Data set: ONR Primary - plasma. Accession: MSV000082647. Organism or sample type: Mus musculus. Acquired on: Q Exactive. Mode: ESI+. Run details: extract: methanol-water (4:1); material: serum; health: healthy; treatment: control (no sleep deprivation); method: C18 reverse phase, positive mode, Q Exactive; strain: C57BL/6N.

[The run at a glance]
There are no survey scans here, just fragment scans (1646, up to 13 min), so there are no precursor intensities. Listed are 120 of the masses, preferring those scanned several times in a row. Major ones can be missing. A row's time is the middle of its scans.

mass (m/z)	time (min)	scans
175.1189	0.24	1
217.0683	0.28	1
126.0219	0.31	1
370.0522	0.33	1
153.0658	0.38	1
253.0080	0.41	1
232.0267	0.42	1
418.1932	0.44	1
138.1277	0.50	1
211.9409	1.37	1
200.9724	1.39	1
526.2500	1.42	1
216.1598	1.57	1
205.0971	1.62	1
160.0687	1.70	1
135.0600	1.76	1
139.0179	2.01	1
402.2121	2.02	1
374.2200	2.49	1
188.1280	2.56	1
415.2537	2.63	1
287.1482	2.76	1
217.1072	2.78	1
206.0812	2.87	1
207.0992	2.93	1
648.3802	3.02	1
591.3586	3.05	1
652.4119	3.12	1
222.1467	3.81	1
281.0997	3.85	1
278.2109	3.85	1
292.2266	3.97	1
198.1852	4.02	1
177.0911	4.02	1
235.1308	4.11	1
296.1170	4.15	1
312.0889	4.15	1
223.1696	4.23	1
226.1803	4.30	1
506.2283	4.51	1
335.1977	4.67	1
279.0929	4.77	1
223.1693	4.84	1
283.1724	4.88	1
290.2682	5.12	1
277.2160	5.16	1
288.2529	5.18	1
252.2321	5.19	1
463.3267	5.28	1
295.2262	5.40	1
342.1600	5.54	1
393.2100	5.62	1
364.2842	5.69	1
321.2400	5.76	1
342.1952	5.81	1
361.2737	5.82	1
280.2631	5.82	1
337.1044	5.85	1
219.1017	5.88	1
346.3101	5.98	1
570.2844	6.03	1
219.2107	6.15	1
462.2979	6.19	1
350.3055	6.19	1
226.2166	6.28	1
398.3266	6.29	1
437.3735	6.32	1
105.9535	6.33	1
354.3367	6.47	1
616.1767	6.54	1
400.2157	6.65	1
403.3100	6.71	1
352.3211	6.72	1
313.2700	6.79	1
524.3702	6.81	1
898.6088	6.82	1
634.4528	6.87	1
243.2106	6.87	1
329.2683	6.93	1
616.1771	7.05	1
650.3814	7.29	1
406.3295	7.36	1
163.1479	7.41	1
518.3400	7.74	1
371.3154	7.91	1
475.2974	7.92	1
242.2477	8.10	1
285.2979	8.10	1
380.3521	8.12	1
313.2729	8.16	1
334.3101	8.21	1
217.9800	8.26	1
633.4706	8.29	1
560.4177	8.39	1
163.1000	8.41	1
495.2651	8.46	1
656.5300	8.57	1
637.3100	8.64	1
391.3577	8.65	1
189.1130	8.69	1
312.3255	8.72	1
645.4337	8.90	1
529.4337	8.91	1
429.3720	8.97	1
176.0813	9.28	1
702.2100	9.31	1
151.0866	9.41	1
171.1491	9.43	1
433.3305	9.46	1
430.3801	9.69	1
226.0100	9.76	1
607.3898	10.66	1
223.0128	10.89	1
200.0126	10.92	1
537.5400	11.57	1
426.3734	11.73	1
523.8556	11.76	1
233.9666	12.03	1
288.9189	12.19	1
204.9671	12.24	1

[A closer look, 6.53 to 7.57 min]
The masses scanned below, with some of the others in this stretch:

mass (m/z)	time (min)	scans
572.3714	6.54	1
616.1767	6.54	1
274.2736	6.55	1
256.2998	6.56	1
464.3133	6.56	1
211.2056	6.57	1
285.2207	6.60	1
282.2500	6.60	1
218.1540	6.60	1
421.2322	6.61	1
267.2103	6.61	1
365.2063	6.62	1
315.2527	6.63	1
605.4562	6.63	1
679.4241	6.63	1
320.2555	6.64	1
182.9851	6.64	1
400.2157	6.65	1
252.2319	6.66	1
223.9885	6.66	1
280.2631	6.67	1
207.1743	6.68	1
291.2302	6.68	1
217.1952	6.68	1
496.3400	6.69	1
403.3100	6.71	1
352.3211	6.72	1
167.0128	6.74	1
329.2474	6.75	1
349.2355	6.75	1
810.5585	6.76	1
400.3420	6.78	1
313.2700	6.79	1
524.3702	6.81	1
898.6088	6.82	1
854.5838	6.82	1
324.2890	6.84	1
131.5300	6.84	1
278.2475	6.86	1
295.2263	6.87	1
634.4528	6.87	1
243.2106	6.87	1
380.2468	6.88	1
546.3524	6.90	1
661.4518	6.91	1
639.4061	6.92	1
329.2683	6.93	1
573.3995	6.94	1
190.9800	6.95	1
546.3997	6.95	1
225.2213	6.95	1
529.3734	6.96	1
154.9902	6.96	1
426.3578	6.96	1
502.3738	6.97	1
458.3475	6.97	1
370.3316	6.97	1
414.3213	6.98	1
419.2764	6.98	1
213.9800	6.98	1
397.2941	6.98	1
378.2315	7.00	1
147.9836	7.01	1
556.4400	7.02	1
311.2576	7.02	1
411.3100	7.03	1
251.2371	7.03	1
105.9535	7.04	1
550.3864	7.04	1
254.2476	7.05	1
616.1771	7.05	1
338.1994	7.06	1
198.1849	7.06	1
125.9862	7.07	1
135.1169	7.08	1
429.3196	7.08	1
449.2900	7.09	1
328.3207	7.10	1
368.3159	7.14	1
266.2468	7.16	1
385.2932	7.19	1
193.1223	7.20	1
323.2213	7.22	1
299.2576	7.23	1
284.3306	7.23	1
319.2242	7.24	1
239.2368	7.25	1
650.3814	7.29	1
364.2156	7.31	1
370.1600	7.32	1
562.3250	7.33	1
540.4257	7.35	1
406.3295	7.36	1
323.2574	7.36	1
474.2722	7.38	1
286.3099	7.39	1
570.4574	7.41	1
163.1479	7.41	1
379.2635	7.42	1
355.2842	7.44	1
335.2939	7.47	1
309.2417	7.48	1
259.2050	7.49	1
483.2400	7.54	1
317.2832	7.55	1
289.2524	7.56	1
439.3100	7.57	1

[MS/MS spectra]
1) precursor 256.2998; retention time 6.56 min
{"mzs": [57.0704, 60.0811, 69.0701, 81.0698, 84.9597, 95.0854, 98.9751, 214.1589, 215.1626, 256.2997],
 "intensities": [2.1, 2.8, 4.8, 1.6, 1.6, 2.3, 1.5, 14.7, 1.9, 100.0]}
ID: Composition C17H38N+; not identified further.

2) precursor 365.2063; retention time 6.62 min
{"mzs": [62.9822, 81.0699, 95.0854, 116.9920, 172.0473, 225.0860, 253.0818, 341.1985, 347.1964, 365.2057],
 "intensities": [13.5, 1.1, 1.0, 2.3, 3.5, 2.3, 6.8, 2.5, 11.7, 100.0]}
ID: Losses from the precursor: H2O to 347.1964. Small ions: 95.0854 C7H11+, 81.0699 C6H9+.

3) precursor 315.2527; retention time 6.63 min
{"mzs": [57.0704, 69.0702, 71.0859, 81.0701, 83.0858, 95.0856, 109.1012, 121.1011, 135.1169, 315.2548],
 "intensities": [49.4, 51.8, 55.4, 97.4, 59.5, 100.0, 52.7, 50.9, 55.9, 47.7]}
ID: Tentatively Octadecanedioic acid, O=C(O)CCCCCCCCCCCCCCCCC(=O)O or a related isomer (C18H34O4, [M+H]+).
Assigned peaks: m/z 315.2548 C18H35O4+ precursor; m/z 135.1169 C10H15+; m/z 121.1011 C9H13+; m/z 109.1012 C8H13+; m/z 95.0856 C7H11+; m/z 83.0858 C6H11+; m/z 81.0701 C6H9+; m/z 71.0859 C5H11+; m/z 69.0702 C5H9+; m/z 57.0704 C4H9+

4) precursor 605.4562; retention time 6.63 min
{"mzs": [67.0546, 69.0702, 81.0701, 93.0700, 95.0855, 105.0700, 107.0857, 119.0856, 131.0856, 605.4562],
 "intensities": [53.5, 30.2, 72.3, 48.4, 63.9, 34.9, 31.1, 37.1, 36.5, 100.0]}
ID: Best ion formula, uncertain: C40H61O4+.
Assigned peaks: m/z 605.4562 C40H61O4+ precursor; m/z 131.0856 C10H11+; m/z 119.0856 C9H11+; m/z 107.0857 C8H11+; m/z 105.0700 C8H9+; m/z 95.0855 C7H11+; m/z 93.0700 C7H9+; m/z 81.0701 C6H9+; m/z 69.0702 C5H9+; m/z 67.0546 C5H7+

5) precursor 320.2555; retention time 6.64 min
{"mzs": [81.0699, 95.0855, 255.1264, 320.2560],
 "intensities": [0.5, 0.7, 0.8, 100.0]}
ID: Composition C18H35NNaO2+; not identified further. Another ion of the same compound would help confirm this.
Assigned peaks: m/z 320.2560 C18H35NNaO2+ precursor; m/z 95.0855 C7H11+; m/z 81.0699 C6H9+

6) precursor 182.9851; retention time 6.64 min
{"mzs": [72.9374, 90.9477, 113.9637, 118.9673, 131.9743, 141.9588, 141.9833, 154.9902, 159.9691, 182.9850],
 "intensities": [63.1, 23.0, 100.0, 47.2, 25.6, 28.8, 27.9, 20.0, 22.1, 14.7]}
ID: Likely inorganic or metal-containing ion.

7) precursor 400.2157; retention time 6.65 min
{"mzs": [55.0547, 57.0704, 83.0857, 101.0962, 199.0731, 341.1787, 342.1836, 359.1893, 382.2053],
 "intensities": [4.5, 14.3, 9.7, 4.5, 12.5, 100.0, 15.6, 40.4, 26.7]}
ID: Losses from the precursor: H2O to 382.2053. Small ions: 83.0857 C6H11+, 57.0704 C4H9+.

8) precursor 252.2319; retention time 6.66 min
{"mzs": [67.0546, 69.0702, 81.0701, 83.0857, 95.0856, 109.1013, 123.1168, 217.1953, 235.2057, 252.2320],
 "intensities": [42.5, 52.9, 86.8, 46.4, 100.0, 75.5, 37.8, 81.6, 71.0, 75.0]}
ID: Tentatively the lipid FA 16:2 amide (C16H29NO, [M+H]+).
Assigned peaks: m/z 252.2320 C16H30NO+ precursor; m/z 235.2057 C16H27O+ loss of NH3; m/z 217.1953 C16H25+ loss of H2O + NH3; m/z 123.1168 C9H15+; m/z 109.1013 C8H13+; m/z 95.0856 C7H11+; m/z 83.0857 C6H11+; m/z 81.0701 C6H9+; m/z 69.0702 C5H9+; m/z 67.0546 C5H7+

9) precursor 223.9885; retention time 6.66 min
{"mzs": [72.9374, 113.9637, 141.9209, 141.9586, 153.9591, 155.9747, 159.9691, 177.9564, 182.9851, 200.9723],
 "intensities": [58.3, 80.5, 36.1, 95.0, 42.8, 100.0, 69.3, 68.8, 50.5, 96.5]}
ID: Likely inorganic or metal-containing ion.

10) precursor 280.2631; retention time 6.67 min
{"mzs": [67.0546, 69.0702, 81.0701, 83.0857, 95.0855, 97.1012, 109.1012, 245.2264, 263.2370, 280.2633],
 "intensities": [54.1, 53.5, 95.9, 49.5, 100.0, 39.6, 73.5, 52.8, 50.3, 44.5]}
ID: Composition C18H34NO+; not identified further.
Assigned peaks: m/z 280.2633 C18H34NO+ precursor; m/z 263.2370 C18H31O+ loss of NH3; m/z 245.2264 C18H29+ loss of H2O + NH3; m/z 109.1012 C8H13+; m/z 97.1012 C7H13+; m/z 95.0855 C7H11+; m/z 83.0857 C6H11+; m/z 81.0701 C6H9+; m/z 69.0702 C5H9+; m/z 67.0546 C5H7+

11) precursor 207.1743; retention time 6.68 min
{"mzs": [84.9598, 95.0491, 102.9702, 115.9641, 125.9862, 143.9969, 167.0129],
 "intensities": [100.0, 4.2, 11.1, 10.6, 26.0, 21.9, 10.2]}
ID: Best ion formula, uncertain: C14H23O+. A better scan would help confirm this. Much of the strong signal is not assigned to this ion.

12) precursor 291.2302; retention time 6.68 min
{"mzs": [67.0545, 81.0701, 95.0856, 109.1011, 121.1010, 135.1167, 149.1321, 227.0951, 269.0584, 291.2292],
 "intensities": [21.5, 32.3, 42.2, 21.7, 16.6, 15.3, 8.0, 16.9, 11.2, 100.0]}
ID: Small ions: 149.1321 C11H17+, 135.1167 C10H15+, 121.1010 C9H13+, 109.1011 C8H13+, 95.0856 C7H11+, 81.0701 C6H9+, 67.0545 C5H7+.

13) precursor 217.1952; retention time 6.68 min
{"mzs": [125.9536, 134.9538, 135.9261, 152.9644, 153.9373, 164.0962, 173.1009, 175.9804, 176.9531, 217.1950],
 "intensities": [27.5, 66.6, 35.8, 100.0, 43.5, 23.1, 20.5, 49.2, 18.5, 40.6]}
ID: Best ion formula, uncertain: C16H25+. A better scan would help confirm this. Much of the strong signal is not assigned to this ion.

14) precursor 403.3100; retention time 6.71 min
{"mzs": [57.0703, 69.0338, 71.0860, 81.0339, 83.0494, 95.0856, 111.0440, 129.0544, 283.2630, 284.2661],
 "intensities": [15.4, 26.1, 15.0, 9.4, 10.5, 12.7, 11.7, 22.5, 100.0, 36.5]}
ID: Small ions: 129.0544 C6H9O3+, 111.0440 C6H7O2+, 95.0856 C7H11+, 83.0494 C5H7O+, 81.0339 C5H5O+, 71.0860 C5H11+, 69.0338 C4H5O+, 57.0703 C4H9+.

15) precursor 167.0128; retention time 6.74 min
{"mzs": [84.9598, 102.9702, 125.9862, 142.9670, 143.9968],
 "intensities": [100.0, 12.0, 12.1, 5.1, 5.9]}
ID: Likely inorganic or metal-containing ion.

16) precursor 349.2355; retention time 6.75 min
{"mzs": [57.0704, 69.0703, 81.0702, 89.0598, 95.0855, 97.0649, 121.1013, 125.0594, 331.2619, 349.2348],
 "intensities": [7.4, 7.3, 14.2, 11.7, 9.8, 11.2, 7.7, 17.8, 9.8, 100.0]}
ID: Small ions: 125.0594 C7H9O2+, 121.1013 C9H13+, 97.0649 C6H9O+, 95.0855 C7H11+, 89.0598 C4H9O2+, 81.0702 C6H9+, 69.0703 C5H9+, 57.0704 C4H9+. Often a marker: 89.0598 (polyethylene glycol unit); isomers are possible.

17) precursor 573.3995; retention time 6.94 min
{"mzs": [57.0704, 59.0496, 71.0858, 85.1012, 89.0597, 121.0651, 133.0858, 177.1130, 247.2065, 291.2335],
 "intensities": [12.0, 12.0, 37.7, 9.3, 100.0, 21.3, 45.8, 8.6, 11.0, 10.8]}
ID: Tentatively CCCCCCCCCc1ccc(OCCOCCOCCOCCOCCOCCOCCOCCO)cc1 or a related isomer (C31H56O9, [M+H]+).
Assigned peaks: m/z 247.2065 C17H27O+; m/z 121.0651 C8H9O+; m/z 85.1012 C6H13+; m/z 71.0858 C5H11+; m/z 59.0496 C3H7O+; m/z 57.0704 C4H9+
Candidates for C31H56O9 [M+H]+, with the chance of each: CCCCCCCCCc1ccc(OCCOCCOCCOCCOCCOCCOCCOCCO)cc1, p=36%; CCCCCCC(C)(C)c1ccc(OCCOCCOCCOCCOCCOCCOCCOCCO)cc1, p=4%; CCCCC(CCCC)c1ccc(OCCOCCOCCOCCOCCOCCOCCOCCO)cc1, p=3%; something else, p=57%

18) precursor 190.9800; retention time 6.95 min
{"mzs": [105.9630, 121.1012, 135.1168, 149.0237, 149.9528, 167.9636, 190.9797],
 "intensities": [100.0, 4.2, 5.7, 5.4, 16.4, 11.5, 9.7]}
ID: Likely inorganic or metal-containing ion.

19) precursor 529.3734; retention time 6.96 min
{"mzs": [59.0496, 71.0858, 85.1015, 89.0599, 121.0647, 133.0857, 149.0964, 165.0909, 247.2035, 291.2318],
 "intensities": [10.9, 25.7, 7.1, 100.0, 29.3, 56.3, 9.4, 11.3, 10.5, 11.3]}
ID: Tentatively CCCCCCCCCc1ccc(OCCOCCOCCOCCOCCOCCOCCO)cc1 or a related isomer (C29H52O8, [M+H]+).
Assigned peaks: m/z 291.2318 C19H31O2+; m/z 165.0909 C10H13O2+; m/z 149.0964 C10H13O+; m/z 121.0647 C8H9O+; m/z 85.1015 C6H13+; m/z 71.0858 C5H11+; m/z 59.0496 C3H7O+
Candidates for C29H52O8 [M+H]+, with the chance of each: CCCCCCCCCc1ccc(OCCOCCOCCOCCOCCOCCOCCO)cc1, p=43%; CCCCCCC(C)(C)c1ccc(OCCOCCOCCOCCOCCOCCOCCO)cc1, p=5%; CCCCCCCCCc1ccccc1OCCOCCOCCOCCOCCOCCOCCO, p=3%; something else, p=49%

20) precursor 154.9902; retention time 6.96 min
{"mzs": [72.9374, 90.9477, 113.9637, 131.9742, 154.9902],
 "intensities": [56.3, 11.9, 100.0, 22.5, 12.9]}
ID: Likely inorganic or metal-containing ion.

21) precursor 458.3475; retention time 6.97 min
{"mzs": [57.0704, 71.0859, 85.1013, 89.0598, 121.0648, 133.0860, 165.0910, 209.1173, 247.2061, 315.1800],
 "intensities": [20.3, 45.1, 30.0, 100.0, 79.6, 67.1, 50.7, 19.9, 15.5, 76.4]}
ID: C25H48NO6+; most likely C25H44O6 as [M+NH4]+. No structure assigned.
Assigned peaks: m/z 315.1800 C16H27O6+; m/z 247.2061 C17H27O+; m/z 209.1173 C12H17O3+; m/z 165.0910 C10H13O2+; m/z 121.0648 C8H9O+; m/z 85.1013 C6H13+; m/z 71.0859 C5H11+; m/z 57.0704 C4H9+
Candidates for C25H44O6 [M+NH4]+, with the chance of each: CCCCCCC(C)(C)c1ccc(OCCOCCOCCOCCOCCO)cc1, p=28%; CCCCCCCCCc1ccc(OCCOCCOCCOCCOCCO)cc1, p=14%; something else, p=58%

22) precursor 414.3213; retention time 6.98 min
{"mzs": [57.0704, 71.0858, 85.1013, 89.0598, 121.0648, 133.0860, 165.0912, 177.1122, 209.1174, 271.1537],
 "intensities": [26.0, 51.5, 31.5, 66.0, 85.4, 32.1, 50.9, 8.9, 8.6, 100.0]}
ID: Tentatively nonoxynol 4, CCCCCCCCCc1ccc(OCCOCCOCCOCCO)cc1 or a related isomer (C23H40O5, [M+NH4]+).
Assigned peaks: m/z 271.1537 C14H23O5+; m/z 209.1174 C12H17O3+; m/z 165.0912 C10H13O2+; m/z 121.0648 C8H9O+; m/z 85.1013 C6H13+; m/z 71.0858 C5H11+; m/z 57.0704 C4H9+

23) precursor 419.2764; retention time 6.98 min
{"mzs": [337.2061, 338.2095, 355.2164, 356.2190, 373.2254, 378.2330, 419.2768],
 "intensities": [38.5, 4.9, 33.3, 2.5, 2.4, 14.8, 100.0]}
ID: Comes out with scan 22, and the two masses fit one molecule, C23H40O5, as [M+NH4]+ there and [M+Na]+ here. That would make the ion C23H40NaO5+.

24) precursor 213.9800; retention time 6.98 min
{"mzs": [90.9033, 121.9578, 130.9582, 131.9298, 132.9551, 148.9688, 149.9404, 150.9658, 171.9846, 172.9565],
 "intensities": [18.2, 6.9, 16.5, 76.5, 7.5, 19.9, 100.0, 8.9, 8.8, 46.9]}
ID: Likely inorganic or metal-containing ion.

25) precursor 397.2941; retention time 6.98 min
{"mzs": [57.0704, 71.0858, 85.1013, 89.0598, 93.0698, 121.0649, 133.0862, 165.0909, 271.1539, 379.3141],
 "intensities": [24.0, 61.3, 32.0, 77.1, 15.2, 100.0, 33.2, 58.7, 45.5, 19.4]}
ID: Appears at about the same time as scan 22, and the two masses fit one molecule, C23H40O5, as [M+NH4]+ there and [M+H]+ here. So this ion is probably C23H41O5+.
Assigned peaks: m/z 271.1539 C14H23O5+; m/z 165.0909 C10H13O2+; m/z 121.0649 C8H9O+; m/z 93.0698 C7H9+; m/z 85.1013 C6H13+; m/z 71.0858 C5H11+; m/z 57.0704 C4H9+
Candidates for C23H40O5 [M+H]+, with the chance of each: CCCCCCC(C)(C)c1ccc(OCCOCCOCCOCCO)cc1, p=17%; nonoxynol 4, CCCCCCCCCc1ccc(OCCOCCOCCOCCO)cc1, p=15%; something else, p=68%

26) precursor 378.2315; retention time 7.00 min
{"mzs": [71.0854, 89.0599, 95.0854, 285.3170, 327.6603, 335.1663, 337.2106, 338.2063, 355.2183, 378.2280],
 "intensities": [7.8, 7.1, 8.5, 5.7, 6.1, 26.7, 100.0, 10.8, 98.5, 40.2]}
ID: Small ions: 95.0854 C7H11+, 89.0599 C4H9O2+, 71.0854 C5H11+.

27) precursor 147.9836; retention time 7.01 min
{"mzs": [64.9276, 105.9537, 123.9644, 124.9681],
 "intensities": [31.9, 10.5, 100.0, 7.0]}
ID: Likely inorganic or metal-containing ion.

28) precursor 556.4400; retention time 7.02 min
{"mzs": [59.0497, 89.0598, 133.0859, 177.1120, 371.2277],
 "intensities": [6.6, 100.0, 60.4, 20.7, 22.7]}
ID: [M+NH4]+ of C28H58O9; probably Octaethylene glycol monododecyl ether, CCCCCCCCCCCCOCCOCCOCCOCCOCCOCCOCCOCCO or a near isomer.
Assigned peaks: m/z 371.2277 C16H35O9+; m/z 177.1120 C8H17O4+; m/z 133.0859 C6H13O3+; m/z 89.0598 C4H9O2+; m/z 59.0497 C3H7O+

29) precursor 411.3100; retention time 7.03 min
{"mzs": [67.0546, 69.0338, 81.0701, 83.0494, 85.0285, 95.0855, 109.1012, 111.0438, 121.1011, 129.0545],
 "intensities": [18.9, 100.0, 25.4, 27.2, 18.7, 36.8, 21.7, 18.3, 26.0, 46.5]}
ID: Tentatively Sorbitan monooleate, CCCCCCCCC=CCCCCCCCC(=O)OCC(O)C1OCC(O)C1O or a related isomer (C24H44O6, [M+H-H2O]+).
Assigned peaks: m/z 129.0545 C6H9O3+; m/z 121.1011 C9H13+; m/z 111.0438 C6H7O2+; m/z 109.1012 C8H13+; m/z 95.0855 C7H11+; m/z 85.0285 C4H5O2+; m/z 83.0494 C5H7O+; m/z 81.0701 C6H9+; m/z 69.0338 C4H5O+; m/z 67.0546 C5H7+
Candidates, with the chance of each: Sorbitan monooleate, CCCCCCCCC=CCCCCCCCC(=O)OCC(O)C1OCC(O)C1O as [M+H-H2O]+, p=42%; CCCCCCCCC=CCCCCCCCC(=O)OC1COC2C(O)COC12 as [M+H]+, p=22%; CCCCCCCCC=CCCCCCCCC(=O)OC(CO)C1OCC(O)C1O as [M+H-H2O]+, p=5%; something else, p=31%

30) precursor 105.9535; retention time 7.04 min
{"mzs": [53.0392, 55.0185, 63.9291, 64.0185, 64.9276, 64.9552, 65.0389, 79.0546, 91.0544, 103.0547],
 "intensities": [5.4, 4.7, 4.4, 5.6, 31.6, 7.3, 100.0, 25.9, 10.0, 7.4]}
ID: No annotation.

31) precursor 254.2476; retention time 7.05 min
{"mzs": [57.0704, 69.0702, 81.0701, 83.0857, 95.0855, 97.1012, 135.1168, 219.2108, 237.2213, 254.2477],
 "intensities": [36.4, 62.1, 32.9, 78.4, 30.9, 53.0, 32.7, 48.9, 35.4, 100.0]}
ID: C16H32NO+; most likely C16H31NO as [M+H]+. No structure assigned. Likely class: Fatty Acyls.
Assigned peaks: m/z 254.2477 C16H32NO+ precursor; m/z 237.2213 C16H29O+ loss of NH3; m/z 219.2108 C16H27+ loss of H2O + NH3; m/z 135.1168 C10H15+; m/z 97.1012 C7H13+; m/z 95.0855 C7H11+; m/z 83.0857 C6H11+; m/z 81.0701 C6H9+; m/z 69.0702 C5H9+; m/z 57.0704 C4H9+

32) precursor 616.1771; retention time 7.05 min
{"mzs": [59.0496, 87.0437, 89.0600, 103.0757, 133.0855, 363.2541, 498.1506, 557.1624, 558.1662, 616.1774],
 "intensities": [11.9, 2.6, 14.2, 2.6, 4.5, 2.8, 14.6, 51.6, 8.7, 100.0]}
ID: Small ions: 89.0600 C4H9O2+, 59.0496 C3H7O+. Often a marker: 89.0600 (polyethylene glycol unit); isomers are possible.

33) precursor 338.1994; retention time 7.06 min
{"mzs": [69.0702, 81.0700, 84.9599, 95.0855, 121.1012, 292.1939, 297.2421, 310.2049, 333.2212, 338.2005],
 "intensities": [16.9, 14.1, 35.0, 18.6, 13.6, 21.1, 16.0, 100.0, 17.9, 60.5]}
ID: Losses from the precursor: CO to 310.2049, CH2O2 to 292.1939. Small ions: 121.1012 C9H13+, 95.0855 C7H11+, 81.0700 C6H9+, 69.0702 C5H9+.

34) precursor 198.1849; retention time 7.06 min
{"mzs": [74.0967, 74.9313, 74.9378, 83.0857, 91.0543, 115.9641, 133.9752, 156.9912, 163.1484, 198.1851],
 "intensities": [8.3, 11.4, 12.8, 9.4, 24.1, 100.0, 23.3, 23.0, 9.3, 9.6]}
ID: Composition C12H24NO+; not identified further. Much of the strong signal is not assigned to this ion.

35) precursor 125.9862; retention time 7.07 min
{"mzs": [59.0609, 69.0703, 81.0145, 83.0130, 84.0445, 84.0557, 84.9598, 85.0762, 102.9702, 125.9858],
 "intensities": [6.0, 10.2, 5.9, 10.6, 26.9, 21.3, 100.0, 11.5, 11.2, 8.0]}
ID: No confident match or formula.

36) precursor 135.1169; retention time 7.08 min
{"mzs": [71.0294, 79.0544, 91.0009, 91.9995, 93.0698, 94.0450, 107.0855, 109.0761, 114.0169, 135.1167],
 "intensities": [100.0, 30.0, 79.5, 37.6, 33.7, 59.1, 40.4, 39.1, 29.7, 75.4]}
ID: Composition C10H15+; not identified further. Much of the strong signal is not assigned to this ion.

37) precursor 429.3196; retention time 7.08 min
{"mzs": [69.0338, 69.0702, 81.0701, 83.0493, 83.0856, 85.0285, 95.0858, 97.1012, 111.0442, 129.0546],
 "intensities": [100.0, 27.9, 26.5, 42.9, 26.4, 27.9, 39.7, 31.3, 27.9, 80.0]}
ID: Elutes with scan 29, and the two masses fit one molecule, C24H44O6, as [M+H-H2O]+ there and [M+H]+ here. Tentatively Sorbitan monooleate, CCCCCCCCC=CCCCCCCCC(=O)OCC(O)C1OCC(O)C1O or a related isomer (C24H44O6, [M+H]+). Likely class: Fatty Acyls.
Assigned peaks: m/z 129.0546 C6H9O3+; m/z 111.0442 C6H7O2+; m/z 97.1012 C7H13+; m/z 95.0858 C7H11+; m/z 85.0285 C4H5O2+; m/z 83.0856 C6H11+; m/z 83.0493 C5H7O+; m/z 81.0701 C6H9+; m/z 69.0702 C5H9+; m/z 69.0338 C4H5O+
Candidates for C24H44O6 [M+H]+, with the chance of each: Sorbitan monooleate, CCCCCCCCC=CCCCCCCCC(=O)OCC(O)C1OCC(O)C1O, p=49%; CCCCCCCCC=CCCCCCCCC(=O)OC(CO)C1OCC(O)C1O, p=5%; something else, p=46%

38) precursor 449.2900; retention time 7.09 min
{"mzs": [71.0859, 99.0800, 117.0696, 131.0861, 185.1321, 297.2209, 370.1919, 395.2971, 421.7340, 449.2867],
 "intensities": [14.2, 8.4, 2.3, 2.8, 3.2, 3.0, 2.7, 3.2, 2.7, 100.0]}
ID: Formula candidates: C26H41O6+ 0.57. If right, neutral C26H40O6, [M+H]+. If C26H41O6+: assigned product ions: 297.2209 C21H29O+, 185.1321 C14H17+, 131.0861 C10H11+, 117.0696 C9H9+, 99.0800 C6H11O+, 71.0859 C5H11+.

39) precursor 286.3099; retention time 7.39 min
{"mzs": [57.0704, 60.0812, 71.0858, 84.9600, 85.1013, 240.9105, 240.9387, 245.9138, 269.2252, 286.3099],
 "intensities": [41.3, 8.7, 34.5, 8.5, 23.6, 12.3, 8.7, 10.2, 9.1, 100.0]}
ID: C18H40NO+; most likely C18H39NO as [M+H]+. No structure assigned. A better scan would help confirm this.
Assigned peaks: m/z 286.3099 C18H40NO+ precursor; m/z 85.1013 C6H13+; m/z 71.0858 C5H11+; m/z 60.0812 C3H10N+; m/z 57.0704 C4H9+

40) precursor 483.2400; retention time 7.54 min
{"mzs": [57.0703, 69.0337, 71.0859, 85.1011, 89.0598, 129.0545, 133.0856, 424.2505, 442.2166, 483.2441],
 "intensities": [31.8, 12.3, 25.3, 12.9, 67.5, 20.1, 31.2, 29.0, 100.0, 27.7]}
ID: Small ions: 133.0856 C6H13O3+, 129.0545 C6H9O3+, 89.0598 C4H9O2+, 85.1011 C6H13+, 71.0859 C5H11+, 69.0337 C4H5O+, 57.0703 C4H9+. Often a marker: 133.0856 (polyethylene glycol unit), 89.0598 (polyethylene glycol unit); isomers are possible.

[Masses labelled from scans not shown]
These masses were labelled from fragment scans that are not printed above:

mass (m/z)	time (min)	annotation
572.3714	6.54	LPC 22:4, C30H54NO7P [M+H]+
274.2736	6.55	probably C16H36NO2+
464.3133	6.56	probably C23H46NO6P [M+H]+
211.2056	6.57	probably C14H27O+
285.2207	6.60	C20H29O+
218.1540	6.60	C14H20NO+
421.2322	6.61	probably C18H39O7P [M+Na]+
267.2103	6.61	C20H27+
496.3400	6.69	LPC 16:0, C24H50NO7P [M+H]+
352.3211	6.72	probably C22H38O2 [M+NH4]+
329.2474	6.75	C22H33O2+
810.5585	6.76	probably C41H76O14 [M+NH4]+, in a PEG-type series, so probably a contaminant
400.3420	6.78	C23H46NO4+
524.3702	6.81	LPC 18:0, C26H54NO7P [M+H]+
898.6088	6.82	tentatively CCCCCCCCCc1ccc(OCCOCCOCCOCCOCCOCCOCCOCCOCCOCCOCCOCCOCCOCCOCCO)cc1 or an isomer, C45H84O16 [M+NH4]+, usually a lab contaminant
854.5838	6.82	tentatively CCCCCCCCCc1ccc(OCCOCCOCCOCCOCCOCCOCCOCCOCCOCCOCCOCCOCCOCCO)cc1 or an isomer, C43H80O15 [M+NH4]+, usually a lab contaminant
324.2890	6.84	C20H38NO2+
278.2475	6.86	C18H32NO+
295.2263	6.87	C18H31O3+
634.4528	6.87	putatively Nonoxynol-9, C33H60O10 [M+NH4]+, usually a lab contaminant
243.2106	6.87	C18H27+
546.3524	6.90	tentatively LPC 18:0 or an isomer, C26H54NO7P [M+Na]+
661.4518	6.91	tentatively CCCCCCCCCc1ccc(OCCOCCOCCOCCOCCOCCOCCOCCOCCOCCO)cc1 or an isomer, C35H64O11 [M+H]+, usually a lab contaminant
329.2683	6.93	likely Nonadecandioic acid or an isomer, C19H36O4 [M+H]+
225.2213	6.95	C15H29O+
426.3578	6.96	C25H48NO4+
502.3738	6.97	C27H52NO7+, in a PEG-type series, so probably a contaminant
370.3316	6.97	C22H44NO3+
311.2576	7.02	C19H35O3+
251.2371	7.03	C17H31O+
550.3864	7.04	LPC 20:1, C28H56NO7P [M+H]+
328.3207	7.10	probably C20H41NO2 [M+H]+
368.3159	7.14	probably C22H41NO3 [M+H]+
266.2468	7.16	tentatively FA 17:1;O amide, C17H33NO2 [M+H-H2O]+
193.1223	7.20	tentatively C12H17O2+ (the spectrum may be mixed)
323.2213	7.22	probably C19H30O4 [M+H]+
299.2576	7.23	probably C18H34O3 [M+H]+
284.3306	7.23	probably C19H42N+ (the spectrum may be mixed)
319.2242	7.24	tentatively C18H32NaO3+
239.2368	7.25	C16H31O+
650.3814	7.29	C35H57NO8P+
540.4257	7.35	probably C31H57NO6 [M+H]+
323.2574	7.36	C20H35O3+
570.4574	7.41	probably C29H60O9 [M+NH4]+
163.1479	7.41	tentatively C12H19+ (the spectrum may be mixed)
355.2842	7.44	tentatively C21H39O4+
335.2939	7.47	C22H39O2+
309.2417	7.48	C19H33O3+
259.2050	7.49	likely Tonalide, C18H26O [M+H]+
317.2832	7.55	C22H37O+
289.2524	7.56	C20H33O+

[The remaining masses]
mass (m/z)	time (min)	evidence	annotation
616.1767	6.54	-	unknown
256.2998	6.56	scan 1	probably C17H38N+
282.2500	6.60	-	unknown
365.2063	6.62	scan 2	unknown
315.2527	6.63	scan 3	tentatively Octadecanedioic acid or an isomer, C18H34O4 [M+H]+
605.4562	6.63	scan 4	tentatively C40H61O4+
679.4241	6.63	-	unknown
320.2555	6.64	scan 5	probably C18H35NNaO2+
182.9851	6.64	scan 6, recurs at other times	probably an inorganic or metal-containing ion (perhaps background, or a peak's tail)
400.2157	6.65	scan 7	unknown
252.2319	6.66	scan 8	tentatively FA 16:2 amide, C16H29NO [M+H]+
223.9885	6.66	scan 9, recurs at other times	probably an inorganic or metal-containing ion (perhaps background, or a peak's tail)
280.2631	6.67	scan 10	C18H34NO+
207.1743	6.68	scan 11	tentatively C14H23O+ (the spectrum may be mixed)
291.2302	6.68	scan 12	unknown
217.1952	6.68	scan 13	tentatively C16H25+ (the spectrum may be mixed)
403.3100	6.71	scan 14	unknown
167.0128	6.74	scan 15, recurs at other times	probably an inorganic or metal-containing ion (perhaps background, or a peak's tail)
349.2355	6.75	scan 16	unknown
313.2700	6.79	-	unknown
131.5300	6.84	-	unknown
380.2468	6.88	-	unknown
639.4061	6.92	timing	probably [M+Na]+ of the molecule that gives 634.4528 (putatively Nonoxynol-9), usually a lab contaminant
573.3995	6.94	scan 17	tentatively CCCCCCCCCc1ccc(OCCOCCOCCOCCOCCOCCOCCOCCO)cc1 or an isomer, C31H56O9 [M+H]+, usually a lab contaminant
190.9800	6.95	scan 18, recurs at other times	probably an inorganic or metal-containing ion (perhaps background, or a peak's tail)
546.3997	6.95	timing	probably [M+NH4]+ of the molecule that gives 529.3734 (tentatively CCCCCCCCCc1ccc(OCCOCCOCCOCCOCCOCCOCCO)cc1 or an isomer), usually a lab contaminant
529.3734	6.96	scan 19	tentatively CCCCCCCCCc1ccc(OCCOCCOCCOCCOCCOCCOCCO)cc1 or an isomer, C29H52O8 [M+H]+, usually a lab contaminant
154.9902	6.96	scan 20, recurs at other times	probably an inorganic or metal-containing ion (perhaps background, or a peak's tail)
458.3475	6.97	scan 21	probably C25H44O6 [M+NH4]+, in a PEG-type series, so probably a contaminant
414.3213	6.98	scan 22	tentatively nonoxynol 4 or an isomer, C23H40O5 [M+NH4]+, usually a lab contaminant
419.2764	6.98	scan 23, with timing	probably [M+Na]+ of the molecule that gives 414.3213 (tentatively nonoxynol 4 or an isomer), usually a lab contaminant
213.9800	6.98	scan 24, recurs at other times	probably an inorganic or metal-containing ion (perhaps background, or a peak's tail)
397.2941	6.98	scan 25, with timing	probably [M+H]+ of the molecule that gives 414.3213 (tentatively nonoxynol 4 or an isomer), usually a lab contaminant
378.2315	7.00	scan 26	unknown
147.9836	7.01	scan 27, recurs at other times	probably an inorganic or metal-containing ion (perhaps background, or a peak's tail)
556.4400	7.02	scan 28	likely Octaethylene glycol monododecyl ether or an isomer, C28H58O9 [M+NH4]+, usually a lab contaminant
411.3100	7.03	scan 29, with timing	probably [M+H-H2O]+ of the molecule that gives 429.3196 (tentatively Sorbitan monooleate or an isomer), usually a lab contaminant
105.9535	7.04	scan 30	unknown
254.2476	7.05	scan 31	probably C16H31NO [M+H]+
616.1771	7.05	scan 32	unknown
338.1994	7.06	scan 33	unknown
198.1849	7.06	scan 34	probably C12H24NO+ (the spectrum may be mixed)
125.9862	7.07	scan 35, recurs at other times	unknown (perhaps background, or a peak's tail)
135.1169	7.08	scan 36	probably C10H15+ (the spectrum may be mixed)
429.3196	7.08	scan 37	tentatively Sorbitan monooleate or an isomer, C24H44O6 [M+H]+, usually a lab contaminant
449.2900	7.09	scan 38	unknown
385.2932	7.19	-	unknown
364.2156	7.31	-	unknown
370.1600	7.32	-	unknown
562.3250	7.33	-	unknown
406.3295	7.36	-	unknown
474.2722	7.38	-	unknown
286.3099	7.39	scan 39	probably C18H39NO [M+H]+
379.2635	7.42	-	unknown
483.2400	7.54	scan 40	unknown
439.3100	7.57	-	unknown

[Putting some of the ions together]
- At 6.87 min, 2 masses probably come from one molecule, putatively Nonoxynol-9 (C33H60O10), usually a lab contaminant: 634.4528 [M+NH4]+ and 639.4061 [M+Na]+.
- At 6.96 min, 2 masses probably come from one molecule, tentatively CCCCCCCCCc1ccc(OCCOCCOCCOCCOCCOCCOCCO)cc1 or an isomer (C29H52O8), usually a lab contaminant: 529.3734 [M+H]+ and 546.3997 [M+NH4]+.
- At 6.98 min, 3 masses probably come from one molecule, tentatively nonoxynol 4 or an isomer (C23H40O5), usually a lab contaminant: 414.3213 [M+NH4]+, 397.2941 [M+H]+ and 419.2764 [M+Na]+.
- At 7.08 min, 2 masses probably come from one molecule, tentatively Sorbitan monooleate or an isomer (C24H44O6), usually a lab contaminant: 429.3196 [M+H]+ and 411.3100 [M+H-H2O]+.